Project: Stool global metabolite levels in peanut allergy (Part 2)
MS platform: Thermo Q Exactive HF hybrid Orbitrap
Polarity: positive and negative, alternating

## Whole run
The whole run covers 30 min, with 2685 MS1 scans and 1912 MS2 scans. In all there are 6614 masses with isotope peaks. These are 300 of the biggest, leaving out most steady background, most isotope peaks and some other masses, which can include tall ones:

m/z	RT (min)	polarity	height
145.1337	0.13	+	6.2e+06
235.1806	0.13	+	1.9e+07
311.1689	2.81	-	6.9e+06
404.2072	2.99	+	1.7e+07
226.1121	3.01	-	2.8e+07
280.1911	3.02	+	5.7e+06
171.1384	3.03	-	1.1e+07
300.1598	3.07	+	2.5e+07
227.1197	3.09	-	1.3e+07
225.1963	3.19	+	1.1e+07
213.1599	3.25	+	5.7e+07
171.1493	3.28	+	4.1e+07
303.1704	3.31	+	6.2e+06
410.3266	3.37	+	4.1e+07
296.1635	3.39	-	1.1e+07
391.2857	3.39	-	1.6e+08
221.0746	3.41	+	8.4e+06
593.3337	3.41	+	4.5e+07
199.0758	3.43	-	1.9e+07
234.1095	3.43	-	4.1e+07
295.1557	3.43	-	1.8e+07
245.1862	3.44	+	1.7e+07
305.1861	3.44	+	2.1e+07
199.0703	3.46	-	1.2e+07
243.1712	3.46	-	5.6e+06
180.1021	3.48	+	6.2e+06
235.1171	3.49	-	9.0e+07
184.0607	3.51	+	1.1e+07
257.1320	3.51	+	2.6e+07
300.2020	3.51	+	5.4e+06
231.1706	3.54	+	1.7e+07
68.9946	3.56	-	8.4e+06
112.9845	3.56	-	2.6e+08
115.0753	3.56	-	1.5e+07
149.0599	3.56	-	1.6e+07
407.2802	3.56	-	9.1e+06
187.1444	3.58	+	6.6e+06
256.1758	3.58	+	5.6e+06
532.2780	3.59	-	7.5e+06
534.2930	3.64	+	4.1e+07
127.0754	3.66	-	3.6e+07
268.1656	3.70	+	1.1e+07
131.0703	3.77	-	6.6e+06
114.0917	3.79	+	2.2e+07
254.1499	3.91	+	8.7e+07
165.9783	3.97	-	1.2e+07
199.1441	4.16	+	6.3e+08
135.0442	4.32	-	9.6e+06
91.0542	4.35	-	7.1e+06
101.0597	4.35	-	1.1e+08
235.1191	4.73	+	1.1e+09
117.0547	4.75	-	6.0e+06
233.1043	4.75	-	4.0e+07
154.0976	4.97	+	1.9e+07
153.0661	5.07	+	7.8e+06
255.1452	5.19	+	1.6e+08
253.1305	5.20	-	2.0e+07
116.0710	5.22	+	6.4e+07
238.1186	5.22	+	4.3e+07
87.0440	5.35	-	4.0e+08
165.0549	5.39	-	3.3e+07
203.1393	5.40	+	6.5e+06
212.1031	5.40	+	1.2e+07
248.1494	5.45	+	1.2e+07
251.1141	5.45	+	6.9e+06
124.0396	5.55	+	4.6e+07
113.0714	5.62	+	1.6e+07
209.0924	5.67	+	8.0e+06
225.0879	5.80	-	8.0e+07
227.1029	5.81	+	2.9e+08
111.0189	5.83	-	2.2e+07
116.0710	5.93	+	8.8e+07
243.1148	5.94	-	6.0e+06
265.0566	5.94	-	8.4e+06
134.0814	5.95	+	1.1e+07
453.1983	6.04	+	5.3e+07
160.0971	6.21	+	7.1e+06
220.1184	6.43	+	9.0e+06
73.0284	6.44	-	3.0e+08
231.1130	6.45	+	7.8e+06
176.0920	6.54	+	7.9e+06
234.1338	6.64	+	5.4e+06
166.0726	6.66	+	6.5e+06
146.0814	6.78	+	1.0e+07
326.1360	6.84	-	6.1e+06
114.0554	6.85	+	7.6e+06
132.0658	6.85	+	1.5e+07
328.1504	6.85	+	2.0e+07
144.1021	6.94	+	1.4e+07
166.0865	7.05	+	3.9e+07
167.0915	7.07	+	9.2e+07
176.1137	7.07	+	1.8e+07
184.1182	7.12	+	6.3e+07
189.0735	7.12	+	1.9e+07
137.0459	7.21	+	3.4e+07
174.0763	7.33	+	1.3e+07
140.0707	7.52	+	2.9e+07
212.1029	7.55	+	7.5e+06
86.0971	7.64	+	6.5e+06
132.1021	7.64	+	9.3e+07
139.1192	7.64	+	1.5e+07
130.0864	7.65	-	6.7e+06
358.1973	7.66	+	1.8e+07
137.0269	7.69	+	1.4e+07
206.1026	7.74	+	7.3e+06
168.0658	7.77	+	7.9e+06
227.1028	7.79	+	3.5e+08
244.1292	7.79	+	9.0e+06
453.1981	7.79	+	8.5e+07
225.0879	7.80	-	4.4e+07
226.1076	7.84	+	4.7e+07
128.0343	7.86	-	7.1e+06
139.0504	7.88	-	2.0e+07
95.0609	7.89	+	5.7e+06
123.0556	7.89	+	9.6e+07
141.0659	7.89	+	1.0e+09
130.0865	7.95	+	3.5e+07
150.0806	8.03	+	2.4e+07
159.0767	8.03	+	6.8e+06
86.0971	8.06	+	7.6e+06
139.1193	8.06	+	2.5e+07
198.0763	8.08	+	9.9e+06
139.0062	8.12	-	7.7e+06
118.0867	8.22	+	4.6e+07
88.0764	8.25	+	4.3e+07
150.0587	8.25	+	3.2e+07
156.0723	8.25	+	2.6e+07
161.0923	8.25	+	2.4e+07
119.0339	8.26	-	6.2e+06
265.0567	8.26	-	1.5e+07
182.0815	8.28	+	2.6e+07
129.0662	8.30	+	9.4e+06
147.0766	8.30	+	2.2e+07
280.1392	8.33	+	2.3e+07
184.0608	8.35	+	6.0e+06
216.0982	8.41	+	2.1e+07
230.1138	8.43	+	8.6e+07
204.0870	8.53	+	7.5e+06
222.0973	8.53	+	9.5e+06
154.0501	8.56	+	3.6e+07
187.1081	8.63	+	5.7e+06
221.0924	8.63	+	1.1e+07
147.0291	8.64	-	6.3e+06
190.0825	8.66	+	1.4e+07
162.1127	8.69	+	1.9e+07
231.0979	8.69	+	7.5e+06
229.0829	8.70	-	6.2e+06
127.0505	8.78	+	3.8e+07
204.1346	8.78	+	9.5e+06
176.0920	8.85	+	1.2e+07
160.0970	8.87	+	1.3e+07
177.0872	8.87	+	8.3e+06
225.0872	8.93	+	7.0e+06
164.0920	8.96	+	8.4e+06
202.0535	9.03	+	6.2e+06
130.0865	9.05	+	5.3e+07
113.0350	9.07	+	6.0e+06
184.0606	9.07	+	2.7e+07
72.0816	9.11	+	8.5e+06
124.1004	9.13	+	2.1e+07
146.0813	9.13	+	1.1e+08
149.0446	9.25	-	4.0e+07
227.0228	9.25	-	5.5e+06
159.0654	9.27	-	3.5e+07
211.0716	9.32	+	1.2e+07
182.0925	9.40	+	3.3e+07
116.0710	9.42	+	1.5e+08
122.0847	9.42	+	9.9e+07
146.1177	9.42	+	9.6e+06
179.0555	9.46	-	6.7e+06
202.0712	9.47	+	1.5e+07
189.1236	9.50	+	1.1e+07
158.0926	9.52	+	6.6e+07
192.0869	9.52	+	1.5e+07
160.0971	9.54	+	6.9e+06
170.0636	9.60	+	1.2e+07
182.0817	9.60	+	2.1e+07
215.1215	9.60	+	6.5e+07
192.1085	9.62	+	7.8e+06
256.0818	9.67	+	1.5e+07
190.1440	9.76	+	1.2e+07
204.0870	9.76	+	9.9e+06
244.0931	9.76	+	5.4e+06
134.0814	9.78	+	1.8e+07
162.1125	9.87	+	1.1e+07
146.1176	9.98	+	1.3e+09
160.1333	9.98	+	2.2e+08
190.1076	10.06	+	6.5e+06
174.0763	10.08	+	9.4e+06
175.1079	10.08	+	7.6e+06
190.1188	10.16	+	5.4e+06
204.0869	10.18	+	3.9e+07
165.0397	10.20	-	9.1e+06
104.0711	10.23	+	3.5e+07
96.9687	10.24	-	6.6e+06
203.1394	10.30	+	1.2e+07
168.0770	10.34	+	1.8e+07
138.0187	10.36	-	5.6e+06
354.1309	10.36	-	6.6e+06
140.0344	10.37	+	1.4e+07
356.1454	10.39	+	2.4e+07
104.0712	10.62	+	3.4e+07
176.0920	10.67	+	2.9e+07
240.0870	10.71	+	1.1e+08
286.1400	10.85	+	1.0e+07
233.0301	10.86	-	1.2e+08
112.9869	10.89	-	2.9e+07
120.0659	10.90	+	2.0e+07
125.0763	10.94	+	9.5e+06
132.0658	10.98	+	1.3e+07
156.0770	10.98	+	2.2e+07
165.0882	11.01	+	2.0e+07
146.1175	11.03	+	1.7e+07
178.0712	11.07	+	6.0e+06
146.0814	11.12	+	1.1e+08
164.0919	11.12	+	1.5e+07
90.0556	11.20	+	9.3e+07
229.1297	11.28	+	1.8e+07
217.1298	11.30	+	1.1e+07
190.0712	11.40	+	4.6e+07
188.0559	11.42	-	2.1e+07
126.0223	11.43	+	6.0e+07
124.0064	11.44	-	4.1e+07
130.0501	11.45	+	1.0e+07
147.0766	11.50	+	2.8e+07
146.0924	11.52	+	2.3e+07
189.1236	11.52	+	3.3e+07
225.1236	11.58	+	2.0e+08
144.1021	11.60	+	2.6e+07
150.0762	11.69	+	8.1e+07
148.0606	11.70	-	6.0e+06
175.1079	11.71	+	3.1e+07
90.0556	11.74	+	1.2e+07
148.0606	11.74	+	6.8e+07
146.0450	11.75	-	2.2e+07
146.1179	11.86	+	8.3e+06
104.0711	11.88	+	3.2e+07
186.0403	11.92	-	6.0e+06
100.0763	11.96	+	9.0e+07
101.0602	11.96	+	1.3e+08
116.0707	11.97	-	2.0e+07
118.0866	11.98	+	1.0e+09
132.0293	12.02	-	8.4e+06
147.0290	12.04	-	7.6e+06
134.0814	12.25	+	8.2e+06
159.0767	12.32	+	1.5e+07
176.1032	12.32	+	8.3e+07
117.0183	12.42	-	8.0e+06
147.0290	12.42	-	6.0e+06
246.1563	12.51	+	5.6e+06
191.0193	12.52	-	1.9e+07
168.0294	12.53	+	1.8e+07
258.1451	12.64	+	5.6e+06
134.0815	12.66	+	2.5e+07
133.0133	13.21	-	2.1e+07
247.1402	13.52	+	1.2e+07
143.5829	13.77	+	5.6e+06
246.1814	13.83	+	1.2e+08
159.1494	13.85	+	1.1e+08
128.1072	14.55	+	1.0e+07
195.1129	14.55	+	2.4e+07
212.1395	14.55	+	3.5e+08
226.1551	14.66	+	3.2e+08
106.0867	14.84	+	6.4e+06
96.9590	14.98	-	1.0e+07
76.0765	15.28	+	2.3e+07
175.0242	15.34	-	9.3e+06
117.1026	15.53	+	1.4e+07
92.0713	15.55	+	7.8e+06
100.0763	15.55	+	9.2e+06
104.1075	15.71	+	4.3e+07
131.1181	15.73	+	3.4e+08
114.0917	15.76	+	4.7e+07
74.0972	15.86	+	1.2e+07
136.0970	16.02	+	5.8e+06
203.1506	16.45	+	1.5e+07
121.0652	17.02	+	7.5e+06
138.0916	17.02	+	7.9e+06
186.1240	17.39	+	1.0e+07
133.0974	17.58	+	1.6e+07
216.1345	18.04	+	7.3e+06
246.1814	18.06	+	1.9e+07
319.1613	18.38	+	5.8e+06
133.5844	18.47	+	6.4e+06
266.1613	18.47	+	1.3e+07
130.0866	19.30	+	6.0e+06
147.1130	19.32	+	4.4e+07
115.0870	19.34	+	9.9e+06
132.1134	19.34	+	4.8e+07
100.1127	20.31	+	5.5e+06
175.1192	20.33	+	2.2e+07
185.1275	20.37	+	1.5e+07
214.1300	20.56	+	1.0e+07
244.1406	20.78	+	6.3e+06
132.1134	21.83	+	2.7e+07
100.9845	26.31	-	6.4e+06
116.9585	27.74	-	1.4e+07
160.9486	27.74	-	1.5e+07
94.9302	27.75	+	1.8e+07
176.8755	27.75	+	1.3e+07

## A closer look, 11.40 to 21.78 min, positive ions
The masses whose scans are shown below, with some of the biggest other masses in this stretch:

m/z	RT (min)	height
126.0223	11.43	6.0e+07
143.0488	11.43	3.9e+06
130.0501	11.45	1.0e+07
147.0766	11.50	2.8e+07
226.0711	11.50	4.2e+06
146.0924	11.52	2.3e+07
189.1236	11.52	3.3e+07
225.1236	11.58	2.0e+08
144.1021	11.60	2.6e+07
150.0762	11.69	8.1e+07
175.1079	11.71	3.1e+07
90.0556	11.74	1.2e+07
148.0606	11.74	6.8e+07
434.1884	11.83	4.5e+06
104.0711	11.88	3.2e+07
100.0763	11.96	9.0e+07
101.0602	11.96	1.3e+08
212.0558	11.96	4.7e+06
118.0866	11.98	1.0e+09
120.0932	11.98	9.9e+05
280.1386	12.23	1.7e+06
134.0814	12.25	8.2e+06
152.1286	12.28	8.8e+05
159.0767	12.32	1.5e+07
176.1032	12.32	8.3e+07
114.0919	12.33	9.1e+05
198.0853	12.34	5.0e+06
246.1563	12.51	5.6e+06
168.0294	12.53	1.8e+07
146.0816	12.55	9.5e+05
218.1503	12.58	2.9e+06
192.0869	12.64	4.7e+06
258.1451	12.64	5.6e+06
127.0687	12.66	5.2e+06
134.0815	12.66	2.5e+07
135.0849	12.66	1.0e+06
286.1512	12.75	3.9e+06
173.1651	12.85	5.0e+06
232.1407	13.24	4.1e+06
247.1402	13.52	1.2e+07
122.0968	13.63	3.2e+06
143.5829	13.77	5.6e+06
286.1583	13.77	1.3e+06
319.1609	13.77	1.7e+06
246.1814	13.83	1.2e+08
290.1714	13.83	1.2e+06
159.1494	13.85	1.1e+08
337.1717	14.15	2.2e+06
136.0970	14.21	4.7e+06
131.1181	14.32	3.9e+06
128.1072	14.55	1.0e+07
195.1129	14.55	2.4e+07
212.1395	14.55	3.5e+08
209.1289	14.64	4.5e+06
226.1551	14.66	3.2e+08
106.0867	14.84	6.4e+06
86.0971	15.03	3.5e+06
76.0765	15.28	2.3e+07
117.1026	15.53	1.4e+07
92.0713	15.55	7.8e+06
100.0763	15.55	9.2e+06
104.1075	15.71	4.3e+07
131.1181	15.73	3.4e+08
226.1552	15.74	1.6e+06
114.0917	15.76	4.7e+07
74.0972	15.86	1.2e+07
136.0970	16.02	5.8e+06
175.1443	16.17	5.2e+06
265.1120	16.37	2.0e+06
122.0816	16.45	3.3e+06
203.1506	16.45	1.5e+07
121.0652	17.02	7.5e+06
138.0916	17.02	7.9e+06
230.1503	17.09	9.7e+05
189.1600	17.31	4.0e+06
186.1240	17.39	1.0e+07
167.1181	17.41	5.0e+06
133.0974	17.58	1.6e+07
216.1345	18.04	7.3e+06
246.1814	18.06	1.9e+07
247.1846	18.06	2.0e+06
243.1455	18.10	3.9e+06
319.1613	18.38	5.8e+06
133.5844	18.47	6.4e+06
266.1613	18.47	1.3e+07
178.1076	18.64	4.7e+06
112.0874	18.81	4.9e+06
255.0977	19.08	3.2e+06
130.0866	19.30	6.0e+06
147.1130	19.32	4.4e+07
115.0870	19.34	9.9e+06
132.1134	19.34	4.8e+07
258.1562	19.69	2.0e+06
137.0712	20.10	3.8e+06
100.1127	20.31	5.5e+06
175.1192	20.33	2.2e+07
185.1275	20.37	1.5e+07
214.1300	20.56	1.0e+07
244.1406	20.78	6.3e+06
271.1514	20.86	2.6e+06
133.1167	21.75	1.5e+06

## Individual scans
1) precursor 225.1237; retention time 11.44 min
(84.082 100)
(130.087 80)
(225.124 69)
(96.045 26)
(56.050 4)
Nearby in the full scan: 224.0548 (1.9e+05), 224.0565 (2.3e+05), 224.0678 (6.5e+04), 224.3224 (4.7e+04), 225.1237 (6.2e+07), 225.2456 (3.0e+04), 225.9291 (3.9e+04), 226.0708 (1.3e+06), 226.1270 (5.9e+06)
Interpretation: Ion formula C11H17N2O3+; adduct and structure open. Likely class: Carboxylic acids and derivatives.
Peak assignments: 56.050 = C3H6N+; 84.082 = C5H10N+; 96.045 = C5H6NO+; 130.087 = C6H12NO2+ (C5H5NO lost); 225.124 = precursor

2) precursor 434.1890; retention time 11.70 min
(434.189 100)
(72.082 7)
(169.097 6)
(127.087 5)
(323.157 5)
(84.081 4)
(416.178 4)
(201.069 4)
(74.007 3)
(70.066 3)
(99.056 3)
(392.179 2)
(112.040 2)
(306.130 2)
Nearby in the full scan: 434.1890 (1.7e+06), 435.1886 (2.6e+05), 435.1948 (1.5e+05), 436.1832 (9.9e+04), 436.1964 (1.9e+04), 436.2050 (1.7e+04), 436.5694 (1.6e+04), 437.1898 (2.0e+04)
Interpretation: Likely formula C17H31N5O4S2 ([M+H]+, ion C17H32N5O4S2+).
Peak assignments: 70.066 = C4H8N+; 72.082 = C4H10N+; 74.007 = C2H4NS+; 84.081 = C5H10N+; 99.056 = C4H7N2O+; 112.040 = C5H6NO2+; 127.087 = C6H11N2O+; 169.097 = C8H13N2O2+; 201.069 = C8H13N2O2S+; 306.130 = C12H24N3O2S2+; 323.157 = C12H27N4O2S2+; 392.179 = C15H30N5O3S2+ (C2H2O lost); 416.178 = C17H30N5O3S2+ (H2O lost); 434.189 = precursor

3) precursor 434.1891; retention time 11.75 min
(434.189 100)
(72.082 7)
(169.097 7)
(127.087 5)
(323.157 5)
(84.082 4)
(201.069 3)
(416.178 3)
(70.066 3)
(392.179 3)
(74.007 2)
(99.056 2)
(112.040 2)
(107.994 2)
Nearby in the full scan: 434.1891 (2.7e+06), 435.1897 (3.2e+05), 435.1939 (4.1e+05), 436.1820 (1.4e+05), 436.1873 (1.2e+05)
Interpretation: Likely formula C17H31N5O4S2 ([M+H]+, ion C17H32N5O4S2+). Likely class: Carboxylic acids and derivatives.
Peak assignments: 70.066 = C4H8N+; 72.082 = C4H10N+; 74.007 = C2H4NS+; 84.082 = C5H10N+; 99.056 = C4H7N2O+; 107.994 = C2H6NS2+; 112.040 = C5H6NO2+; 127.087 = C6H11N2O+; 169.097 = C8H13N2O2+; 201.069 = C8H13N2O2S+; 323.157 = C12H27N4O2S2+; 392.179 = C15H30N5O3S2+ (C2H2O lost); 416.178 = C17H30N5O3S2+ (H2O lost); 434.189 = precursor

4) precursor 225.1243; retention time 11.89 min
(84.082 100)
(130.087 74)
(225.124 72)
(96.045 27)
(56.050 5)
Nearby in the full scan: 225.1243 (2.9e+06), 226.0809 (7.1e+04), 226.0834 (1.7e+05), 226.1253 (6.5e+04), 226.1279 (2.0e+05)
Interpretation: Ion formula C11H17N2O3+; adduct and structure open. Likely class: Carboxylic acids and derivatives.
Peak assignments: 56.050 = C3H6N+; 84.082 = C5H10N+; 96.045 = C5H6NO+; 130.087 = C6H12NO2+ (C5H5NO lost); 225.124 = precursor

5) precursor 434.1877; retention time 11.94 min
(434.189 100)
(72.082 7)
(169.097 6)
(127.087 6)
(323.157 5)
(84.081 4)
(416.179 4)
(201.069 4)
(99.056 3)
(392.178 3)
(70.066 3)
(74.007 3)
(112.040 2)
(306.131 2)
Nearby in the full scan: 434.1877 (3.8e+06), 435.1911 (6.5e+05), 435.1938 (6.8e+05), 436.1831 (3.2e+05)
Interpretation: Likely formula C17H31N5O4S2 ([M+H]+, ion C17H32N5O4S2+). Likely class: Carboxylic acids and derivatives.
Peak assignments: 70.066 = C4H8N+; 72.082 = C4H10N+; 74.007 = C2H4NS+; 84.081 = C5H10N+; 99.056 = C4H7N2O+; 112.040 = C5H6NO2+; 127.087 = C6H11N2O+; 169.097 = C8H13N2O2+; 306.131 = C12H24N3O2S2+; 323.157 = C12H27N4O2S2+; 392.178 = C15H30N5O3S2+ (C2H2O lost); 416.179 = C17H30N5O3S2+ (H2O lost); 434.189 = precursor

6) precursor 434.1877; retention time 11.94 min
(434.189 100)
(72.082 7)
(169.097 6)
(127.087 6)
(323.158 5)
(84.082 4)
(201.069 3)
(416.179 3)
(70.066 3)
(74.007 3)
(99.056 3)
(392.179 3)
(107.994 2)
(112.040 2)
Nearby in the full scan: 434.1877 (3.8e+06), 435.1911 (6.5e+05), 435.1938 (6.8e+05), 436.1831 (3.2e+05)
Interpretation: Likely formula C17H31N5O4S2 ([M+H]+, ion C17H32N5O4S2+). Likely class: Carboxylic acids and derivatives.
Peak assignments: 70.066 = C4H8N+; 72.082 = C4H10N+; 74.007 = C2H4NS+; 84.082 = C5H10N+; 99.056 = C4H7N2O+; 107.994 = C2H6NS2+; 112.040 = C5H6NO2+; 127.087 = C6H11N2O+; 169.097 = C8H13N2O2+; 323.158 = C12H27N4O2S2+; 392.179 = C15H30N5O3S2+ (C2H2O lost); 416.179 = C17H30N5O3S2+ (H2O lost); 434.189 = precursor

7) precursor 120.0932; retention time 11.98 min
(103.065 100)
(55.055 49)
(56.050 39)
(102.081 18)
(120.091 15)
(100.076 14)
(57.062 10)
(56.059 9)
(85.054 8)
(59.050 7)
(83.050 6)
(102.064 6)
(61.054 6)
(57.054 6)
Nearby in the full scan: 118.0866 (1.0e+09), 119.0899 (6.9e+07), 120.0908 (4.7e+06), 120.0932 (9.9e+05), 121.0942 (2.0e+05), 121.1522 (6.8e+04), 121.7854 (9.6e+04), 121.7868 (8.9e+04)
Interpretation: Ion formula C5H12NO2+; adduct and structure open. What was isolated is the M+2 isotope of that ion.

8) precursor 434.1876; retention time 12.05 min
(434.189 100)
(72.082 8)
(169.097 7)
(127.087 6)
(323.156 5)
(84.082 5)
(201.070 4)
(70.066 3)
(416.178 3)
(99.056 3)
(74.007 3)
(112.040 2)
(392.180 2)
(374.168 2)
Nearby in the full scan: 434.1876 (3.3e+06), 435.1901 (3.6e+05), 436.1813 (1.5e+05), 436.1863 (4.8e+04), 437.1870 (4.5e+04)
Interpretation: Likely formula C17H31N5O4S2 ([M+H]+, ion C17H32N5O4S2+). Likely class: Carboxylic acids and derivatives.
Peak assignments: 70.066 = C4H8N+; 72.082 = C4H10N+; 74.007 = C2H4NS+; 84.082 = C5H10N+; 99.056 = C4H7N2O+; 112.040 = C5H6NO2+; 127.087 = C6H11N2O+; 169.097 = C8H13N2O2+; 323.156 = C12H27N4O2S2+; 374.168 = C15H28N5O2S2+ (C2H4O2 lost); 392.180 = C15H30N5O3S2+ (C2H2O lost); 416.178 = C17H30N5O3S2+ (H2O lost); 434.189 = precursor

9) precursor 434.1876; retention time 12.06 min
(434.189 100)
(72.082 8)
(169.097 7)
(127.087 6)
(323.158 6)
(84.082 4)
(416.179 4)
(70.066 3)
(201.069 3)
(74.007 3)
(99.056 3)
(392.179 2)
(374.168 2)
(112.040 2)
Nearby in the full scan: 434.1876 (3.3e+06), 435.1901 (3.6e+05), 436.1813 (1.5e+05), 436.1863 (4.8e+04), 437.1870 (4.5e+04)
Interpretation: Likely formula C17H31N5O4S2 ([M+H]+, ion C17H32N5O4S2+). Likely class: Carboxylic acids and derivatives.
Peak assignments: 70.066 = C4H8N+; 72.082 = C4H10N+; 74.007 = C2H4NS+; 84.082 = C5H10N+; 99.056 = C4H7N2O+; 112.040 = C5H6NO2+; 127.087 = C6H11N2O+; 169.097 = C8H13N2O2+; 323.158 = C12H27N4O2S2+; 374.168 = C15H28N5O2S2+ (C2H4O2 lost); 392.179 = C15H30N5O3S2+ (C2H2O lost); 416.179 = C17H30N5O3S2+ (H2O lost); 434.189 = precursor

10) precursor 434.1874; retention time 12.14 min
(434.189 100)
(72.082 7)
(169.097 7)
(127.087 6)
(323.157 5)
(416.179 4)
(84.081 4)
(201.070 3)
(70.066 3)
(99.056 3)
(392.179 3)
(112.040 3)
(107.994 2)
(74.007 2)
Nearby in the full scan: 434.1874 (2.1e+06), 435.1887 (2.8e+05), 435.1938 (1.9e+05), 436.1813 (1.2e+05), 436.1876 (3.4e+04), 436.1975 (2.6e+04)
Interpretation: Likely formula C17H31N5O4S2 ([M+H]+, ion C17H32N5O4S2+). Likely class: Carboxylic acids and derivatives.
Peak assignments: 70.066 = C4H8N+; 72.082 = C4H10N+; 74.007 = C2H4NS+; 84.081 = C5H10N+; 99.056 = C4H7N2O+; 107.994 = C2H6NS2+; 112.040 = C5H6NO2+; 127.087 = C6H11N2O+; 169.097 = C8H13N2O2+; 323.157 = C12H27N4O2S2+; 392.179 = C15H30N5O3S2+ (C2H2O lost); 416.179 = C17H30N5O3S2+ (H2O lost); 434.189 = precursor

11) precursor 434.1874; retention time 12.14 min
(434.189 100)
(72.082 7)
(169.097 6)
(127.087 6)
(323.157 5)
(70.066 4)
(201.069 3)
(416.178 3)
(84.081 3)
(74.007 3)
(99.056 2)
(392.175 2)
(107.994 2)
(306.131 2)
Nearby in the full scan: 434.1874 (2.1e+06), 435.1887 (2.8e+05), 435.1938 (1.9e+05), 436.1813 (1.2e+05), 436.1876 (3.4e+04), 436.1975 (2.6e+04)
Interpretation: Likely formula C17H31N5O4S2 ([M+H]+, ion C17H32N5O4S2+). Likely class: Carboxylic acids and derivatives.
Peak assignments: 70.066 = C4H8N+; 72.082 = C4H10N+; 74.007 = C2H4NS+; 84.081 = C5H10N+; 99.056 = C4H7N2O+; 107.994 = C2H6NS2+; 127.087 = C6H11N2O+; 169.097 = C8H13N2O2+; 306.131 = C12H24N3O2S2+; 323.157 = C12H27N4O2S2+; 416.178 = C17H30N5O3S2+ (H2O lost); 434.189 = precursor

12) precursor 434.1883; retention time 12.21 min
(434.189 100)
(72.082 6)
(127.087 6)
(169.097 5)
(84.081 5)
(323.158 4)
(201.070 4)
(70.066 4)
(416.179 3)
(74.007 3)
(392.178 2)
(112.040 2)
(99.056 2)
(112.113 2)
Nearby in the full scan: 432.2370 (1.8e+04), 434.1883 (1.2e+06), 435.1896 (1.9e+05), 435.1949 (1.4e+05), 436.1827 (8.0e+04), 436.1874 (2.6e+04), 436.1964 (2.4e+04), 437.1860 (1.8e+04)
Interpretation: Best ion formula, uncertain: C17H32N5O4S2+.
Peak assignments: 70.066 = C4H8N+; 72.082 = C4H10N+; 74.007 = C2H4NS+; 84.081 = C5H10N+; 99.056 = C4H7N2O+; 112.040 = C5H6NO2+; 112.113 = C7H14N+; 127.087 = C6H11N2O+; 169.097 = C8H13N2O2+; 323.158 = C12H27N4O2S2+; 392.178 = C15H30N5O3S2+ (C2H2O lost); 416.179 = C17H30N5O3S2+ (H2O lost); 434.189 = precursor

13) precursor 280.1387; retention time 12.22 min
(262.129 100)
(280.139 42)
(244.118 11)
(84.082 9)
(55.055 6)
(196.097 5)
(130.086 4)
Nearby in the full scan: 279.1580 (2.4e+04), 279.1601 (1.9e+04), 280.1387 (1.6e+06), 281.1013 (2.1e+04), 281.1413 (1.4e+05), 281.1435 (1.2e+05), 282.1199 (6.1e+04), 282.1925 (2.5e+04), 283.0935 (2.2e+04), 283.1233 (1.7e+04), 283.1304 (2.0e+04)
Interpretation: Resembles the [M+H]+ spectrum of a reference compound (CC(CO)NC(C=O)C(O)C(O)C(O)CO, m/z 238.1285); the precursor differs by +C2H2O. That gives C11H21NO7 ([M+H]+). The formula is firmer than the structure.
Peak assignments: 84.082 = C5H10N+; 130.086 = C6H12NO2+; 196.097 = C10H14NO3+; 244.118 = C11H18NO5+ (2 H2O lost); 262.129 = C11H20NO6+ (H2O lost); 280.139 = precursor

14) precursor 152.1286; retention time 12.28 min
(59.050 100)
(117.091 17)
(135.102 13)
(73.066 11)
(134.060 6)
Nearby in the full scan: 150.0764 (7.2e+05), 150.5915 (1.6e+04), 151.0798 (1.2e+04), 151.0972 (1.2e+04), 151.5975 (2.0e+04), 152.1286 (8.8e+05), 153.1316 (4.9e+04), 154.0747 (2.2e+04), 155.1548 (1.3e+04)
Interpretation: Likely formula C6H14O3 ([M+NH4]+, ion C6H18NO3+). Likely class: Organooxygen compounds.
Peak assignments: 59.050 = C3H7O+; 73.066 = C4H9O+; 117.091 = C6H13O2+ (H2O + NH3 lost); 135.102 = C6H15O3+ (NH3 lost)

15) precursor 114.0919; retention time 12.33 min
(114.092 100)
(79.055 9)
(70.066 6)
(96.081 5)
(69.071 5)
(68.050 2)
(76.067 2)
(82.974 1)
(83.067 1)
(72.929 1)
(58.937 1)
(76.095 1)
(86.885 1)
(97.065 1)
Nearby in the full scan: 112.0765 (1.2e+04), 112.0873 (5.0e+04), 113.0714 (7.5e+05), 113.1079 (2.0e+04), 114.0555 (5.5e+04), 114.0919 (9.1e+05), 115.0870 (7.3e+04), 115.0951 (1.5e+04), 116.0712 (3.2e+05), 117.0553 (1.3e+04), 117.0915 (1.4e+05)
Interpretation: Ion formula C6H12NO+; adduct and structure open. Possibly formed in the source.
Peak assignments: 68.050 = C4H6N+ (C2H6O lost); 69.071 = C5H9+ (CH3NO lost); 70.066 = C4H8N+ (C2H4O lost); 79.055 = C6H7+ (H2O + NH3 lost); 96.081 = C6H10N+ (H2O lost); 97.065 = C6H9O+ (NH3 lost); 114.092 = precursor

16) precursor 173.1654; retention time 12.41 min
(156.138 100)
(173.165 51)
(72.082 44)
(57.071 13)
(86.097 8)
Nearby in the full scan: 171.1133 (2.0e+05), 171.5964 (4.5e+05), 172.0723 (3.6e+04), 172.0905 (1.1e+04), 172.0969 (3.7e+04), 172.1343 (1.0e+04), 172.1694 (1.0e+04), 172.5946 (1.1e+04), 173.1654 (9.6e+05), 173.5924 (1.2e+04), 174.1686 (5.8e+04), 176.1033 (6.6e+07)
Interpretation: Likely formula C9H20N2O ([M+H]+, ion C9H21N2O+). Likely class: Carboximidic acids and derivatives.
Peak assignments: 57.071 = C4H9+; 72.082 = C4H10N+; 86.097 = C5H12N+ (C4H9NO lost); 156.138 = C9H18NO+ (NH3 lost); 173.165 = precursor

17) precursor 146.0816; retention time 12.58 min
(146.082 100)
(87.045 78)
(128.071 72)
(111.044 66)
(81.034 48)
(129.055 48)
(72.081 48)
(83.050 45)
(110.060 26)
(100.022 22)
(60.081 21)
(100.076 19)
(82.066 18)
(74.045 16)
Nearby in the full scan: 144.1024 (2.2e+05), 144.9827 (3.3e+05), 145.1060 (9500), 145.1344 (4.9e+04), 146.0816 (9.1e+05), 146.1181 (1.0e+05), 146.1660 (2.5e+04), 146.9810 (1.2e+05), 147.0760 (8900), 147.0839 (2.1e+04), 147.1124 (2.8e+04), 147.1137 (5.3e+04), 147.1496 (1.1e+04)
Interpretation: Ion formula C6H12NO3+; adduct and structure open.
Peak assignments: 60.081 = C3H10N+ (C3H2O3 lost); 72.081 = C4H10N+ (C2H2O3 lost); 81.034 = C5H5O+; 82.066 = C5H8N+ (CH2O2 + H2O lost); 83.050 = C5H7O+ (CH5NO2 lost); 87.045 = C4H7O2+ (C2H5NO lost); 100.076 = C5H10NO+ (CH2O2 lost); 110.060 = C6H8NO+ (2 H2O lost); 111.044 = C6H7O2+ (H2O + NH3 lost); 128.071 = C6H10NO2+ (H2O lost); 129.055 = C6H9O3+ (NH3 lost); 146.082 = precursor
Chance of each structure for C6H11NO3 [M+H]+: 0.25 6-aminocyclohex-4-ene-1,2,3-triol, NC1C=CC(O)C(O)C1O; 0.75 something else

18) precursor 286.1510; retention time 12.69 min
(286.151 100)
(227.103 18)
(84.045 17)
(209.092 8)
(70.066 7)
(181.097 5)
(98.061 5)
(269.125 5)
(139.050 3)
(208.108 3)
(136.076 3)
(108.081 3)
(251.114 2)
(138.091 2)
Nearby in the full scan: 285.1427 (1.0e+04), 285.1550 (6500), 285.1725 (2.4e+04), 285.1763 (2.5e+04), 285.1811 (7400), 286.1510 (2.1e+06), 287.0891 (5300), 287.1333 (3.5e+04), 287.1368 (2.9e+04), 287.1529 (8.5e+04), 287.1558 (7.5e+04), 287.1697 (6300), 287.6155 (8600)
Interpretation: Likely formula C11H19N5O4 ([M+H]+, ion C11H20N5O4+). Likely class: Carboxylic acids and derivatives.
Peak assignments: 70.066 = C4H8N+; 84.045 = C4H6NO+; 98.061 = C5H8NO+; 108.081 = C7H10N+; 136.076 = C8H10NO+; 138.091 = C8H12NO+; 139.050 = C6H7N2O2+; 181.097 = C9H13N2O2+; 208.108 = C10H14N3O2+ (CH6N2O2 lost); 209.092 = C10H13N2O3+ (CH7N3O lost); 227.103 = C10H15N2O4+ (CH5N3 lost); 251.114 = C11H15N4O3+ (H2O + NH3 lost); 269.125 = C11H17N4O4+ (NH3 lost); 286.151 = precursor
Chance of each structure for C11H19N5O4 [M+H]+: 0.48 cyclo(L-arginyl-glutamyl), N=C(N)NCCCC1NC(=O)C(CCC(=O)O)NC1=O; 0.52 something else

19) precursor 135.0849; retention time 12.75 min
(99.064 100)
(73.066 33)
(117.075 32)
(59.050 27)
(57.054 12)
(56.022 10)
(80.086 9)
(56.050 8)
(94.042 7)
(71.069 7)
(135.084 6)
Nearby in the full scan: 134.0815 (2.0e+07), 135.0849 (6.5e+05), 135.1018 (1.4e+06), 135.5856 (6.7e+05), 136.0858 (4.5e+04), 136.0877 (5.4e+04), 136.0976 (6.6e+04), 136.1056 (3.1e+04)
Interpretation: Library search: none. Formula: undetermined. Neutral losses: H2O to 117.075, 2 H2O to 99.064. By mass alone: 73.066 C4H9O+. The spectrum may be mixed.

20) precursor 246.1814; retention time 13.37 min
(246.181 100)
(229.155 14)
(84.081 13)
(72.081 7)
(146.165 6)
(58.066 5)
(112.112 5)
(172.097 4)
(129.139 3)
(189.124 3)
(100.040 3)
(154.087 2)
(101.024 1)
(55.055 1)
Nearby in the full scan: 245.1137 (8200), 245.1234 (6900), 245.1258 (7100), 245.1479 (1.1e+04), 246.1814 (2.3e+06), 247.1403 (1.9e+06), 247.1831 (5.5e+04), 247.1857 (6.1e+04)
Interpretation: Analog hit: N8-Acetylspermidine | CC(=O)NCCCCNCCCN | [M+H]+ | delta +58.0055 | +C2H2O2. Formula C11H23N3O3, [M+H]+. Treat the relationship as a lead only.
Peak assignments: 55.055 = C4H7+; 58.066 = C3H8N+; 72.081 = C4H10N+; 84.081 = C5H10N+; 112.112 = C7H14N+; 129.139 = C7H17N2+; 172.097 = C8H14NO3+ (C3H10N2 lost); 189.124 = C8H17N2O3+ (C3H7N lost); 229.155 = C11H21N2O3+ (NH3 lost); 246.181 = precursor

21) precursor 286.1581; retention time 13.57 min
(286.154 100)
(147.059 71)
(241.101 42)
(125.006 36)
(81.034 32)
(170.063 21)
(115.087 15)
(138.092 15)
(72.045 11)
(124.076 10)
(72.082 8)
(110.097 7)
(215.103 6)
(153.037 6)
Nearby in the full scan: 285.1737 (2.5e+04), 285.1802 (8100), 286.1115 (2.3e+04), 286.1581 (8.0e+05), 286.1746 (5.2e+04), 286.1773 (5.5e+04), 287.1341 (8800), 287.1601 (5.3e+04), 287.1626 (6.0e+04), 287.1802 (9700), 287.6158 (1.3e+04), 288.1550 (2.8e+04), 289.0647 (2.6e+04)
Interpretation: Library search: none. Formula candidates: C13H24N3O2S+ 0.27. Neutral losses: C2H7N to 241.101. By mass alone: 138.092 C8H12NO+, 124.076 C7H10NO+, 115.087 C5H11N2O+, 110.097 C7H12N+, 81.034 C5H5O+, 72.045 C3H6NO+.

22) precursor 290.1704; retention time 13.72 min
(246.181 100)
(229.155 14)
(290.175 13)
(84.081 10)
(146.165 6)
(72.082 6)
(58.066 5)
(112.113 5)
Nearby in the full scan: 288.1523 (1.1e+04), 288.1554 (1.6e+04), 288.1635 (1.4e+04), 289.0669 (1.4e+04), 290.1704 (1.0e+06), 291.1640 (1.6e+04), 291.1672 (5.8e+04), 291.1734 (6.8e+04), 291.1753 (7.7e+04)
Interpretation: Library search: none. Formula candidates: C12H24N3O5+ 0.30. Neutral losses: CO2 to 246.181. By mass alone: 146.165 C7H20N3+, 112.113 C7H14N+, 84.081 C5H10N+, 72.082 C4H10N+, 58.066 C3H8N+.

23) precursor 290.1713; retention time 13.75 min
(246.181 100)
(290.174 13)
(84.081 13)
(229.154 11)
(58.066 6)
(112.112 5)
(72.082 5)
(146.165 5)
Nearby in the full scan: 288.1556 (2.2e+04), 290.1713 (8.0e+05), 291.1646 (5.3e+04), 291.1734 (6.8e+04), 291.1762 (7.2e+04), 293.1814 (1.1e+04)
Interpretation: Formula only (level 4): C12H23N3O5, [M+H]+.
Peak assignments: 58.066 = C3H8N+; 72.082 = C4H10N+; 84.081 = C5H10N+; 112.112 = C7H14N+; 146.165 = C7H20N3+; 229.154 = C11H21N2O3+ (CH3NO2 lost); 246.181 = C11H24N3O3+ (CO2 lost); 290.174 = precursor

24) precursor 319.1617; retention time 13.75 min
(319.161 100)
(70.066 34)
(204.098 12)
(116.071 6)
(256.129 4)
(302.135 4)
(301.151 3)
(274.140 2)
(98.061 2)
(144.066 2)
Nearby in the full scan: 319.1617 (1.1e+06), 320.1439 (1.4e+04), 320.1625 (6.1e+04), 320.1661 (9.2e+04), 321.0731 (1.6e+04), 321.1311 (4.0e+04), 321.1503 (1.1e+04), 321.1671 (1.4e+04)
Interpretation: Likely formula C12H22N4O6 ([M+H]+, ion C12H23N4O6+). Likely class: Carboxylic acids and derivatives.
Peak assignments: 70.066 = C4H8N+; 98.061 = C5H8NO+; 116.071 = C5H10NO2+; 144.066 = C6H10NO3+; 204.098 = C7H14N3O4+; 256.129 = C11H18N3O4+ (CH5NO2 lost); 274.140 = C11H20N3O5+ (CH3NO lost); 301.151 = C12H21N4O5+ (H2O lost); 302.135 = C12H20N3O6+ (NH3 lost); 319.161 = precursor
Chance of each structure for C12H22N4O6 [M+H]+: 0.11 Imidazolone A, NC(CCCN=C1NC(=O)C(CC(O)C(O)CO)N1)C(=O)O; 0.10 NC1=NC(CC(O)C(O)CO)C(=O)N1CCCC(N)C(=O)O; 0.03 NC(CCCN=C1NC(C(=O)O)CC(C(O)CO)N1)C(=O)O (in silico); 0.03 NC(CCCN=C1NCC(C(=O)C(O)C(O)CO)N1)C(=O)O (in silico); 0.73 something else

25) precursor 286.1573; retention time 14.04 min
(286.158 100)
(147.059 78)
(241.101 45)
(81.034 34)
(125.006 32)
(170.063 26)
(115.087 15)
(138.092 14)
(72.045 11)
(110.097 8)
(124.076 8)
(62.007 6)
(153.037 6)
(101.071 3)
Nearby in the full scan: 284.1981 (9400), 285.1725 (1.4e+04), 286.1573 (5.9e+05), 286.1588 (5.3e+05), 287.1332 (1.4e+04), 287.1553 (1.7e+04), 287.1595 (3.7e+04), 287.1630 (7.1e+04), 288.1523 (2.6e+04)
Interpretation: Likely formula C13H23N3O2S ([M+H]+, ion C13H24N3O2S+).
Peak assignments: 62.007 = CH4NS+; 72.045 = C3H6NO+; 81.034 = C5H5O+; 101.071 = C4H9N2O+; 110.097 = C7H12N+; 115.087 = C5H11N2O+; 124.076 = C7H10NO+; 125.006 = C6H5OS+; 138.092 = C8H12NO+; 147.059 = C5H11N2OS+; 153.037 = C8H9OS+; 170.063 = C8H12NOS+; 241.101 = C11H17N2O2S+ (C2H7N lost); 286.158 = precursor
Chance of each structure for C13H23N3O2S [M+H]+: 0.08 CNC(C=O)NCCSCc1ccc(CN(C)C)o1; 0.06 CN(C)Cc1ccc(CSCCNC(=O)N(C)C)o1 (in silico); 0.86 something else

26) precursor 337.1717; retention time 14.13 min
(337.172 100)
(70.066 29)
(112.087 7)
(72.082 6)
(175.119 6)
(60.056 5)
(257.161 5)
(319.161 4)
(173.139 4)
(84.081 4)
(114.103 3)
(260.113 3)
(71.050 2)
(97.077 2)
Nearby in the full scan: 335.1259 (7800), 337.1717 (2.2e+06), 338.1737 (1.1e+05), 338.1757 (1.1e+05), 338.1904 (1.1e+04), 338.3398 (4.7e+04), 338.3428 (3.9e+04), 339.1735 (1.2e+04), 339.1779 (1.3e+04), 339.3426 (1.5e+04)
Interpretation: Likely formula C12H24N4O7 ([M+H]+, ion C12H25N4O7+).
Peak assignments: 70.066 = C4H8N+; 71.050 = C4H7O+; 72.082 = C4H10N+; 84.081 = C5H10N+; 97.077 = C5H9N2+; 112.087 = C5H10N3+; 114.103 = C5H12N3+; 173.139 = C7H17N4O+; 175.119 = C6H15N4O2+; 257.161 = C11H21N4O3+ (CH4O4 lost); 260.113 = C11H18NO6+ (CH7N3O lost); 319.161 = C12H23N4O6+ (H2O lost); 337.172 = precursor
Chance of each structure for C12H24N4O7 [M+H]+: 0.11 N2-Fructopyranosylarginine, N=C(N)NCCCC(NCC1(O)OCC(O)C(O)C1O)C(=O)O; 0.05 N=C(N)N(CCCC(N)C(=O)O)CC1(O)OCC(O)C(O)C1O; 0.05 NC(N)=NCCCC(NCC(=O)C(O)C(O)C(O)CO)C(=O)O; 0.04 NC(N)=NCCCC(NC1C(O)OC(CO)C(O)C1O)C(=O)O; 0.75 something else

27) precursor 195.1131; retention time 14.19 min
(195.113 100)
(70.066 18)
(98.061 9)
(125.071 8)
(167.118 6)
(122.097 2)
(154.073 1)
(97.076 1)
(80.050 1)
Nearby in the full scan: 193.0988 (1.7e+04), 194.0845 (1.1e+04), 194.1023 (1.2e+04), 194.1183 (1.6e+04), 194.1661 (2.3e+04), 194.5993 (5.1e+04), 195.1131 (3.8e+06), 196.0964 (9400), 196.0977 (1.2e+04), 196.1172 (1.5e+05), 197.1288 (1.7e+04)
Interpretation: Ion formula C10H15N2O2+; adduct and structure open. Likely class: Carboxylic acids and derivatives.
Peak assignments: 70.066 = C4H8N+; 80.050 = C5H6N+; 97.076 = C5H9N2+ (C5H6O2 lost); 98.061 = C5H8NO+ (C5H7NO lost); 122.097 = C8H12N+ (C2H3NO2 lost); 125.071 = C6H9N2O+ (C4H6O lost); 167.118 = C9H15N2O+ (CO lost); 195.113 = precursor

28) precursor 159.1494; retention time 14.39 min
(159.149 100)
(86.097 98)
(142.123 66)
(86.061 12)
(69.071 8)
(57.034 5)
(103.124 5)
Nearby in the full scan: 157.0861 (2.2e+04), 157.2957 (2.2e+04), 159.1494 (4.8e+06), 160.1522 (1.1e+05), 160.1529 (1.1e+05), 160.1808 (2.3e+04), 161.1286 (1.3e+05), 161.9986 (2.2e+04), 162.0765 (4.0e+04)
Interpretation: C8H18N2O, seen as [M+H]+. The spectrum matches C3:0 Cadaverine, CCC(=O)NCCCCCN (MSI level 2).
Peak assignments: 57.034 = C3H5O+; 69.071 = C5H9+ (C3H10N2O lost); 86.061 = C4H8NO+ (piece *CNC(=O)CC); 86.097 = C5H12N+ (piece *CCCCCN); 103.124 = C5H15N2+ (piece *NCCCCCN); 142.123 = C8H16NO+ (NH3 lost); 159.149 = precursor

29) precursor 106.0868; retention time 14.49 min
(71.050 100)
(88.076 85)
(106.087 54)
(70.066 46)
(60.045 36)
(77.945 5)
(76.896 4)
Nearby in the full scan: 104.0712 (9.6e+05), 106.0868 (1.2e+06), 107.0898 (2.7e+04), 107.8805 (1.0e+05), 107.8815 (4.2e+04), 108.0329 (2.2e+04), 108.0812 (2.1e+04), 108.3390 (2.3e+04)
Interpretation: Likely formula C4H11NO2 ([M+H]+, ion C4H12NO2+).
Peak assignments: 60.045 = C2H6NO+ (C2H6O lost); 70.066 = C4H8N+ (2 H2O lost); 71.050 = C4H7O+ (H2O + NH3 lost); 88.076 = C4H10NO+ (H2O lost); 106.087 = precursor
Chance of each structure for C4H11NO2 [M+H]+: 0.21 2-aminobutane-1,4-diol, NC(CO)CCO; 0.79 something else

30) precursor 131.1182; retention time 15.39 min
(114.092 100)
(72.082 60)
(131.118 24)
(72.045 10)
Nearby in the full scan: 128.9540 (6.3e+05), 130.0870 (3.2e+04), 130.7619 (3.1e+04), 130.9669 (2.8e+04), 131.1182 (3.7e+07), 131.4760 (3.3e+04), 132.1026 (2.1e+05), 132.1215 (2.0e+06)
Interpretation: N-acetylputrescine, C6H14N2O, [M+H]+, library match (level 2). SMILES CC(=O)NCCCCN Regioisomers cannot be ruled out by MS2. Belongs to Organic acids and derivatives / Carboximidic acids and derivatives.
Peak assignments: 72.045 = C3H6NO+ (C3H9N lost); 72.082 = C4H10N+ (piece *CCCCN); 114.092 = C6H12NO+ (NH3 lost); 131.118 = precursor

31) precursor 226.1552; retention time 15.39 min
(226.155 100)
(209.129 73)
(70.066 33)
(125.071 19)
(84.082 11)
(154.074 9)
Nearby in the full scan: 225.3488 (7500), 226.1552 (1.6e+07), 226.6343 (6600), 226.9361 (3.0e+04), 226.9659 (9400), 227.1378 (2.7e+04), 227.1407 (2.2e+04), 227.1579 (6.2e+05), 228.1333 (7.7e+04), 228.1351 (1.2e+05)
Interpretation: Likely formula C11H19N3O2 ([M+H]+, ion C11H20N3O2+). Likely class: Carboxylic acids and derivatives.
Peak assignments: 70.066 = C4H8N+; 84.082 = C5H10N+; 125.071 = C6H9N2O+; 154.074 = C7H10N2O2+•; 209.129 = C11H17N2O2+ (NH3 lost); 226.155 = precursor

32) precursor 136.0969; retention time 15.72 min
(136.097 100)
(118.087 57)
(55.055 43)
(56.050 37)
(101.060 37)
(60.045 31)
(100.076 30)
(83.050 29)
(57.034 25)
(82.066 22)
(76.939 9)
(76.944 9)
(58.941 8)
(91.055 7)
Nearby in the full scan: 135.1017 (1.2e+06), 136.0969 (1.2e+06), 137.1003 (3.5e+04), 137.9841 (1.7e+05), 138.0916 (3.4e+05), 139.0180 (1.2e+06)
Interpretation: Likely formula C5H13NO3 ([M+H]+, ion C5H14NO3+). Likely class: Organooxygen compounds.
Peak assignments: 55.055 = C4H7+; 56.050 = C3H6N+; 57.034 = C3H5O+; 60.045 = C2H6NO+ (C3H8O2 lost); 82.066 = C5H8N+ (3 H2O lost); 83.050 = C5H7O+ (2 H2O + NH3 lost); 100.076 = C5H10NO+ (2 H2O lost); 101.060 = C5H9O2+ (H2O + NH3 lost); 118.087 = C5H12NO2+ (H2O lost); 136.097 = precursor
Chance of each structure for C5H13NO3 [M+H]+: 0.06 4-aminopentane-1,2,3-triol, CC(N)C(O)C(O)CO; 0.04 1-aminopentane-2,3,4-triol, CC(O)C(O)C(O)CN; 0.04 3-aminopentane-1,2,4-triol, CC(O)C(N)C(O)CO; 0.04 2-aminopentane-1,3,4-triol, CC(O)C(O)C(N)CO; 0.82 something else

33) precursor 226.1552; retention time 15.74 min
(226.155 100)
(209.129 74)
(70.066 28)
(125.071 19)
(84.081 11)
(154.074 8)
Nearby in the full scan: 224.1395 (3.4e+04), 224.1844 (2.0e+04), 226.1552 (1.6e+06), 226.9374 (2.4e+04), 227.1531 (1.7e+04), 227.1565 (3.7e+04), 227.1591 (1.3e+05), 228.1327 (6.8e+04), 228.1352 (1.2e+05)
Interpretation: Likely formula C11H19N3O2 ([M+H]+, ion C11H20N3O2+). Likely class: Carboxylic acids and derivatives.
Peak assignments: 70.066 = C4H8N+; 84.081 = C5H10N+; 125.071 = C6H9N2O+; 154.074 = C7H10N2O2+•; 209.129 = C11H17N2O2+ (NH3 lost); 226.155 = precursor

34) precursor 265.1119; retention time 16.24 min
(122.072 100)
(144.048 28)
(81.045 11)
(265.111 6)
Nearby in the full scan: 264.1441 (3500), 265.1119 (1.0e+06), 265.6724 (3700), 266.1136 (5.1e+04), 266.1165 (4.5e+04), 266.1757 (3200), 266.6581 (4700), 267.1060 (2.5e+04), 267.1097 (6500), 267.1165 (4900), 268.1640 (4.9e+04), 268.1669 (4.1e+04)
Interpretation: Ion formula C12H17N4OS+; adduct and structure open. Likely class: Diazines.
Peak assignments: 81.045 = C4H5N2+; 122.072 = C6H8N3+; 144.048 = C6H10NOS+; 265.111 = precursor

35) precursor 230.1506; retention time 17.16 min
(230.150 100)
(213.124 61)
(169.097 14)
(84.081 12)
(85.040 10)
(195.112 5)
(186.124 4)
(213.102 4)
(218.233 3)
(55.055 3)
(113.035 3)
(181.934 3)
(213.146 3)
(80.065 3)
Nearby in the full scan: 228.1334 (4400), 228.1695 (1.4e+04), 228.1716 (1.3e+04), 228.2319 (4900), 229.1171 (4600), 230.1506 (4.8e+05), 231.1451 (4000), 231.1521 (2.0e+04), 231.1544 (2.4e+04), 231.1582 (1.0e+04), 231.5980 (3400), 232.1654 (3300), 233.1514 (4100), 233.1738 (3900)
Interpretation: Best ion formula, uncertain: C10H20N3O3+.
Peak assignments: 55.055 = C4H7+; 84.081 = C5H10N+; 85.040 = C3H5N2O+; 113.035 = C4H5N2O2+; 169.097 = C8H13N2O2+ (C2H7NO lost); 186.124 = C8H16N3O2+ (C2H4O lost); 213.124 = C10H17N2O3+ (NH3 lost); 230.150 = precursor

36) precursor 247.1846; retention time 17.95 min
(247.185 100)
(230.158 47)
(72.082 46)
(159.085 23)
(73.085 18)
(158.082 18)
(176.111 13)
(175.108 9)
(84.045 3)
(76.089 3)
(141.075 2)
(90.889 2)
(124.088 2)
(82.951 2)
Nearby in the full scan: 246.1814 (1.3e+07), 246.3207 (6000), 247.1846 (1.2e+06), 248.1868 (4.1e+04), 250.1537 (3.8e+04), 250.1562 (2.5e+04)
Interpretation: Likely formula C12H26N2OS ([M+H]+, ion C12H27N2OS+).
Peak assignments: 72.082 = C4H10N+; 84.045 = C4H6NO+; 159.085 = C8H15OS+ (C4H12N2 lost); 176.111 = C8H18NOS+ (C4H9N lost); 230.158 = C12H24NOS+ (NH3 lost); 247.185 = precursor
Chance of each structure for C12H26N2OS [M+H]+: 0.19 NCCCCNC(=O)CCCCCCCS (in silico); 0.81 something else

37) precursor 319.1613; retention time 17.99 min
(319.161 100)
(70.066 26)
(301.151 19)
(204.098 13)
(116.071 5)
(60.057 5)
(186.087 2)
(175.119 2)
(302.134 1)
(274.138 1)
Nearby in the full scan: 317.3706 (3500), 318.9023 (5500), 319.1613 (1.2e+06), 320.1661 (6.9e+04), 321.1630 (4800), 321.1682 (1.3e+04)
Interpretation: Likely formula C12H22N4O6 ([M+H]+, ion C12H23N4O6+). Likely class: Carboxylic acids and derivatives.
Peak assignments: 70.066 = C4H8N+; 116.071 = C5H10NO2+; 175.119 = C6H15N4O2+; 186.087 = C7H12N3O3+; 204.098 = C7H14N3O4+; 301.151 = C12H21N4O5+ (H2O lost); 302.134 = C12H20N3O6+ (NH3 lost); 319.161 = precursor
Chance of each structure for C12H22N4O6 [M+H]+: 0.12 Imidazolone A, NC(CCCN=C1NC(=O)C(CC(O)C(O)CO)N1)C(=O)O; 0.10 NC1=NC(CC(O)C(O)CO)C(=O)N1CCCC(N)C(=O)O; 0.03 NC(CCCN=C1NC(C(=O)O)CC(C(O)CO)N1)C(=O)O (in silico); 0.03 NC(CCCN=C1NCC(C(=O)C(O)C(O)CO)N1)C(=O)O (in silico); 0.72 something else

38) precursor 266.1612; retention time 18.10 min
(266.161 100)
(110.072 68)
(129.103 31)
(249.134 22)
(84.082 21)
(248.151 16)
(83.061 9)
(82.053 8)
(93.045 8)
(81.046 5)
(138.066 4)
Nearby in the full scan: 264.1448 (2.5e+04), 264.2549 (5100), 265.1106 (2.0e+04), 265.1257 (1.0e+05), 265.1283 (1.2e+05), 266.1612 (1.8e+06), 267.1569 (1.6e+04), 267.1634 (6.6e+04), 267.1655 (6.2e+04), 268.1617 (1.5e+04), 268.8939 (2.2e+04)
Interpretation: Ion formula C12H20N5O2+; adduct and structure open. Likely class: Carboxylic acids and derivatives.
Peak assignments: 81.046 = C4H5N2+; 83.061 = C4H7N2+; 84.082 = C5H10N+; 93.045 = C5H5N2+; 110.072 = C5H8N3+; 129.103 = C6H13N2O+; 138.066 = C6H8N3O+; 248.151 = C12H18N5O+ (H2O lost); 249.134 = C12H17N4O2+ (NH3 lost); 266.161 = precursor

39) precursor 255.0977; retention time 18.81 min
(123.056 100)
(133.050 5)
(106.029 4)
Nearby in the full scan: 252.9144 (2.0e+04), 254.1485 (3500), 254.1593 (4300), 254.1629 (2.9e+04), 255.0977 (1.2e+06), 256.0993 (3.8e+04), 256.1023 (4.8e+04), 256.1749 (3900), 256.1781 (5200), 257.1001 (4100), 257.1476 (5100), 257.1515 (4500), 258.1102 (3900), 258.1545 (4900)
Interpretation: C11H15N2O5, seen as [M]+; assigned to Nicotinamide riboside, NC(=O)c1ccc[n+](C2OC(CO)C(O)C2O)c1. Likely class: Organooxygen compounds.
Peak assignments: 106.029 = C6H4NO+; 123.056 = C6H7N2O+; 133.050 = C5H9O4+ (piece *C1OC(CO)C(O)C1O)
Chance of each structure for C11H15N2O5 [M]+: 0.94 Nicotinamide riboside, NC(=O)c1ccc[n+](C2OC(CO)C(O)C2O)c1; 0.06 something else

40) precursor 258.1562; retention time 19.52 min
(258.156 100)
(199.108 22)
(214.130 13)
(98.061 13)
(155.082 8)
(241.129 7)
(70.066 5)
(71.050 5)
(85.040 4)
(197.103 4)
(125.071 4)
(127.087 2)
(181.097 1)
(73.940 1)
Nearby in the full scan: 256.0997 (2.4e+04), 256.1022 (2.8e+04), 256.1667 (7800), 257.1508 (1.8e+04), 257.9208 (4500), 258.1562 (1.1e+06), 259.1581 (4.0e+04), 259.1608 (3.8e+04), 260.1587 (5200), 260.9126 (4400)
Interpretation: Likely formula C10H19N5O3 ([M+H]+, ion C10H20N5O3+).
Peak assignments: 70.066 = C4H8N+; 71.050 = C4H7O+; 85.040 = C3H5N2O+; 98.061 = C5H8NO+; 125.071 = C6H9N2O+; 127.087 = C6H11N2O+; 155.082 = C7H11N2O2+; 181.097 = C9H13N2O2+ (CH7N3O lost); 197.103 = C8H13N4O2+ (C2H7NO lost); 199.108 = C9H15N2O3+ (CH5N3 lost); 214.130 = C8H16N5O2+ (C2H4O lost); 258.156 = precursor
Chance of each structure for C10H19N5O3 [M+H]+: 0.22 CC(O)C1NC(=O)C(CCCNC(=N)N)NC1=O (in silico); 0.78 something else

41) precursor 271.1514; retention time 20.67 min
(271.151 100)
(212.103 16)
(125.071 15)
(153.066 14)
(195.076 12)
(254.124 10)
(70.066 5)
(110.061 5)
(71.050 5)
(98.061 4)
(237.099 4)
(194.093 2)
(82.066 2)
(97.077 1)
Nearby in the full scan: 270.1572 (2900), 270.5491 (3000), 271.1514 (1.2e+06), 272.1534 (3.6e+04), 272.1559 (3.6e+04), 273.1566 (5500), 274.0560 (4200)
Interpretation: Likely formula C10H18N6O3 ([M+H]+, ion C10H19N6O3+). Likely class: Carboxylic acids and derivatives.
Peak assignments: 70.066 = C4H8N+; 71.050 = C4H7O+; 82.066 = C5H8N+; 97.077 = C5H9N2+; 98.061 = C5H8NO+; 110.061 = C6H8NO+; 125.071 = C6H9N2O+; 153.066 = C7H9N2O2+; 194.093 = C9H12N3O2+ (CH7N3O lost); 212.103 = C9H14N3O3+ (CH5N3 lost); 254.124 = C10H16N5O3+ (NH3 lost); 271.151 = precursor

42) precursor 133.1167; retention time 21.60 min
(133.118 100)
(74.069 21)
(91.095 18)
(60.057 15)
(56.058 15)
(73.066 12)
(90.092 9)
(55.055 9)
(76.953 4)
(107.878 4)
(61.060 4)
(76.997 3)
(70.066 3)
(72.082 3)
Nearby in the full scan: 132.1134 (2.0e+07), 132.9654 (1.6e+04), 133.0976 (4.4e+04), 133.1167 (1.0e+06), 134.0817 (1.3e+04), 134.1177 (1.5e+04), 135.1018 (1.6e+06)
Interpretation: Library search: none. Formula: undetermined.

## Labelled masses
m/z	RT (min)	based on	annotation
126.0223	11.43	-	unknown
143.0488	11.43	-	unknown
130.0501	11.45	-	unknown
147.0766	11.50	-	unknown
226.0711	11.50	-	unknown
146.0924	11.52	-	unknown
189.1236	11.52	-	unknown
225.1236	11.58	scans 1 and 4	C11H17N2O3+
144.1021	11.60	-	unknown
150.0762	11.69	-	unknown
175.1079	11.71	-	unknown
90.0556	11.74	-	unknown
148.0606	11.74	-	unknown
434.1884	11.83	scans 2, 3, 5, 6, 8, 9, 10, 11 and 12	probably C17H31N5O4S2 [M+H]+
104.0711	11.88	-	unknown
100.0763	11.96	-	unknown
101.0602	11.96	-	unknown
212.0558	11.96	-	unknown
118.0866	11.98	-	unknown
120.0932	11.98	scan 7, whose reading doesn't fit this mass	unknown
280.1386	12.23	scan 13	probably C11H21NO7 [M+H]+
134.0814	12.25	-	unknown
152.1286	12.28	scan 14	probably C6H14O3 [M+NH4]+
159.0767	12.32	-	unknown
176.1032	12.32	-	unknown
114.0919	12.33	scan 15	probably C6H12NO+
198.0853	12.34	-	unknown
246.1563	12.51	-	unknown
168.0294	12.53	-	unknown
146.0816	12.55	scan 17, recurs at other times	C6H12NO3+ (perhaps background, or a peak's tail)
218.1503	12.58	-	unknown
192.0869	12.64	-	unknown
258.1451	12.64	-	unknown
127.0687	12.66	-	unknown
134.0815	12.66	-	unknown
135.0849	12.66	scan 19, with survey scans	probably an isotope peak of 134.0815
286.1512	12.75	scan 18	probably C11H19N5O4 [M+H]+
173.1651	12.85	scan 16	probably C9H20N2O [M+H]+
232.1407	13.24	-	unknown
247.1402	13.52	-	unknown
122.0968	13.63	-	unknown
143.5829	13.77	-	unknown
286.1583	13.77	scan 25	probably C13H23N3O2S [M+H]+
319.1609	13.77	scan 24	probably C12H22N4O6 [M+H]+
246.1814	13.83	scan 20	probably C11H23N3O3 [M+H]+
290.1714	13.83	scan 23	probably C12H23N3O5 [M+H]+
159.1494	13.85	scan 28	putatively C3:0 Cadaverine, C8H18N2O [M+H]+
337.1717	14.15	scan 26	probably C12H24N4O7 [M+H]+
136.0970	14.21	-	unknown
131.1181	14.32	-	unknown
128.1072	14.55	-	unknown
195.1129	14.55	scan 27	C10H15N2O2+
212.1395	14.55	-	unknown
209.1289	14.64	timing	probably [M+H-NH3]+ of the molecule that gives 226.1551 (C11H19N3O2)
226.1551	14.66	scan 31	probably C11H19N3O2 [M+H]+
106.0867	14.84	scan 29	probably C4H11NO2 [M+H]+
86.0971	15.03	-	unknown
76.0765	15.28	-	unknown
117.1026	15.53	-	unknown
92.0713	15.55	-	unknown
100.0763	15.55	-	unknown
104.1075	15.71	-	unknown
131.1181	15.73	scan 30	putatively N-acetylputrescine, C6H14N2O [M+H]+
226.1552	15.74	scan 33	probably C11H19N3O2 [M+H]+
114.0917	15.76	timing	probably [M+H-NH3]+ of the molecule that gives 131.1181 (putatively N-acetylputrescine)
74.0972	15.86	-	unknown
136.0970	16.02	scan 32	probably C5H13NO3 [M+H]+
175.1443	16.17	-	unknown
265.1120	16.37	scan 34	C12H17N4OS+
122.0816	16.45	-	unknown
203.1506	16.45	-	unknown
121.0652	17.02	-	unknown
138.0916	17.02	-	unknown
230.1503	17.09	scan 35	tentatively C10H20N3O3+
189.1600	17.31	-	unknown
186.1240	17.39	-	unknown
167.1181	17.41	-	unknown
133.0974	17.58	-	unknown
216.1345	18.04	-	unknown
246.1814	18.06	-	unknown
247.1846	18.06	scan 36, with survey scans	probably an isotope peak of 246.1814, and not the ion that its scan alone suggests
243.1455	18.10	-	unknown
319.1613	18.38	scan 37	probably C12H22N4O6 [M+H]+
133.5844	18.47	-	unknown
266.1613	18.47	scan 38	C12H20N5O2+
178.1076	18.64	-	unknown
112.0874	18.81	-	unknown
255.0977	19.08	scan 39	Nicotinamide riboside, C11H15N2O5 [M]+
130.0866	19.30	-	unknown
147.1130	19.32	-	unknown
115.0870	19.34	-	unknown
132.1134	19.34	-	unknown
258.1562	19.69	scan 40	probably C10H19N5O3 [M+H]+
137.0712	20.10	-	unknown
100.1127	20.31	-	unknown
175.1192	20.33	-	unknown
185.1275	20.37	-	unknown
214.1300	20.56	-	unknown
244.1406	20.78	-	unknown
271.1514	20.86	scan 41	probably C10H18N6O3 [M+H]+
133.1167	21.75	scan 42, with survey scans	probably an isotope peak of 132.1134

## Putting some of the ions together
- At 14.66 min, 2 masses probably come from one molecule, C11H19N3O2: 226.1551 [M+H]+ and 209.1289 [M+H-NH3]+.
- At 15.73 min, 2 masses probably come from one molecule, putatively N-acetylputrescine (C6H14N2O): 131.1181 [M+H]+ and 114.0917 [M+H-NH3]+.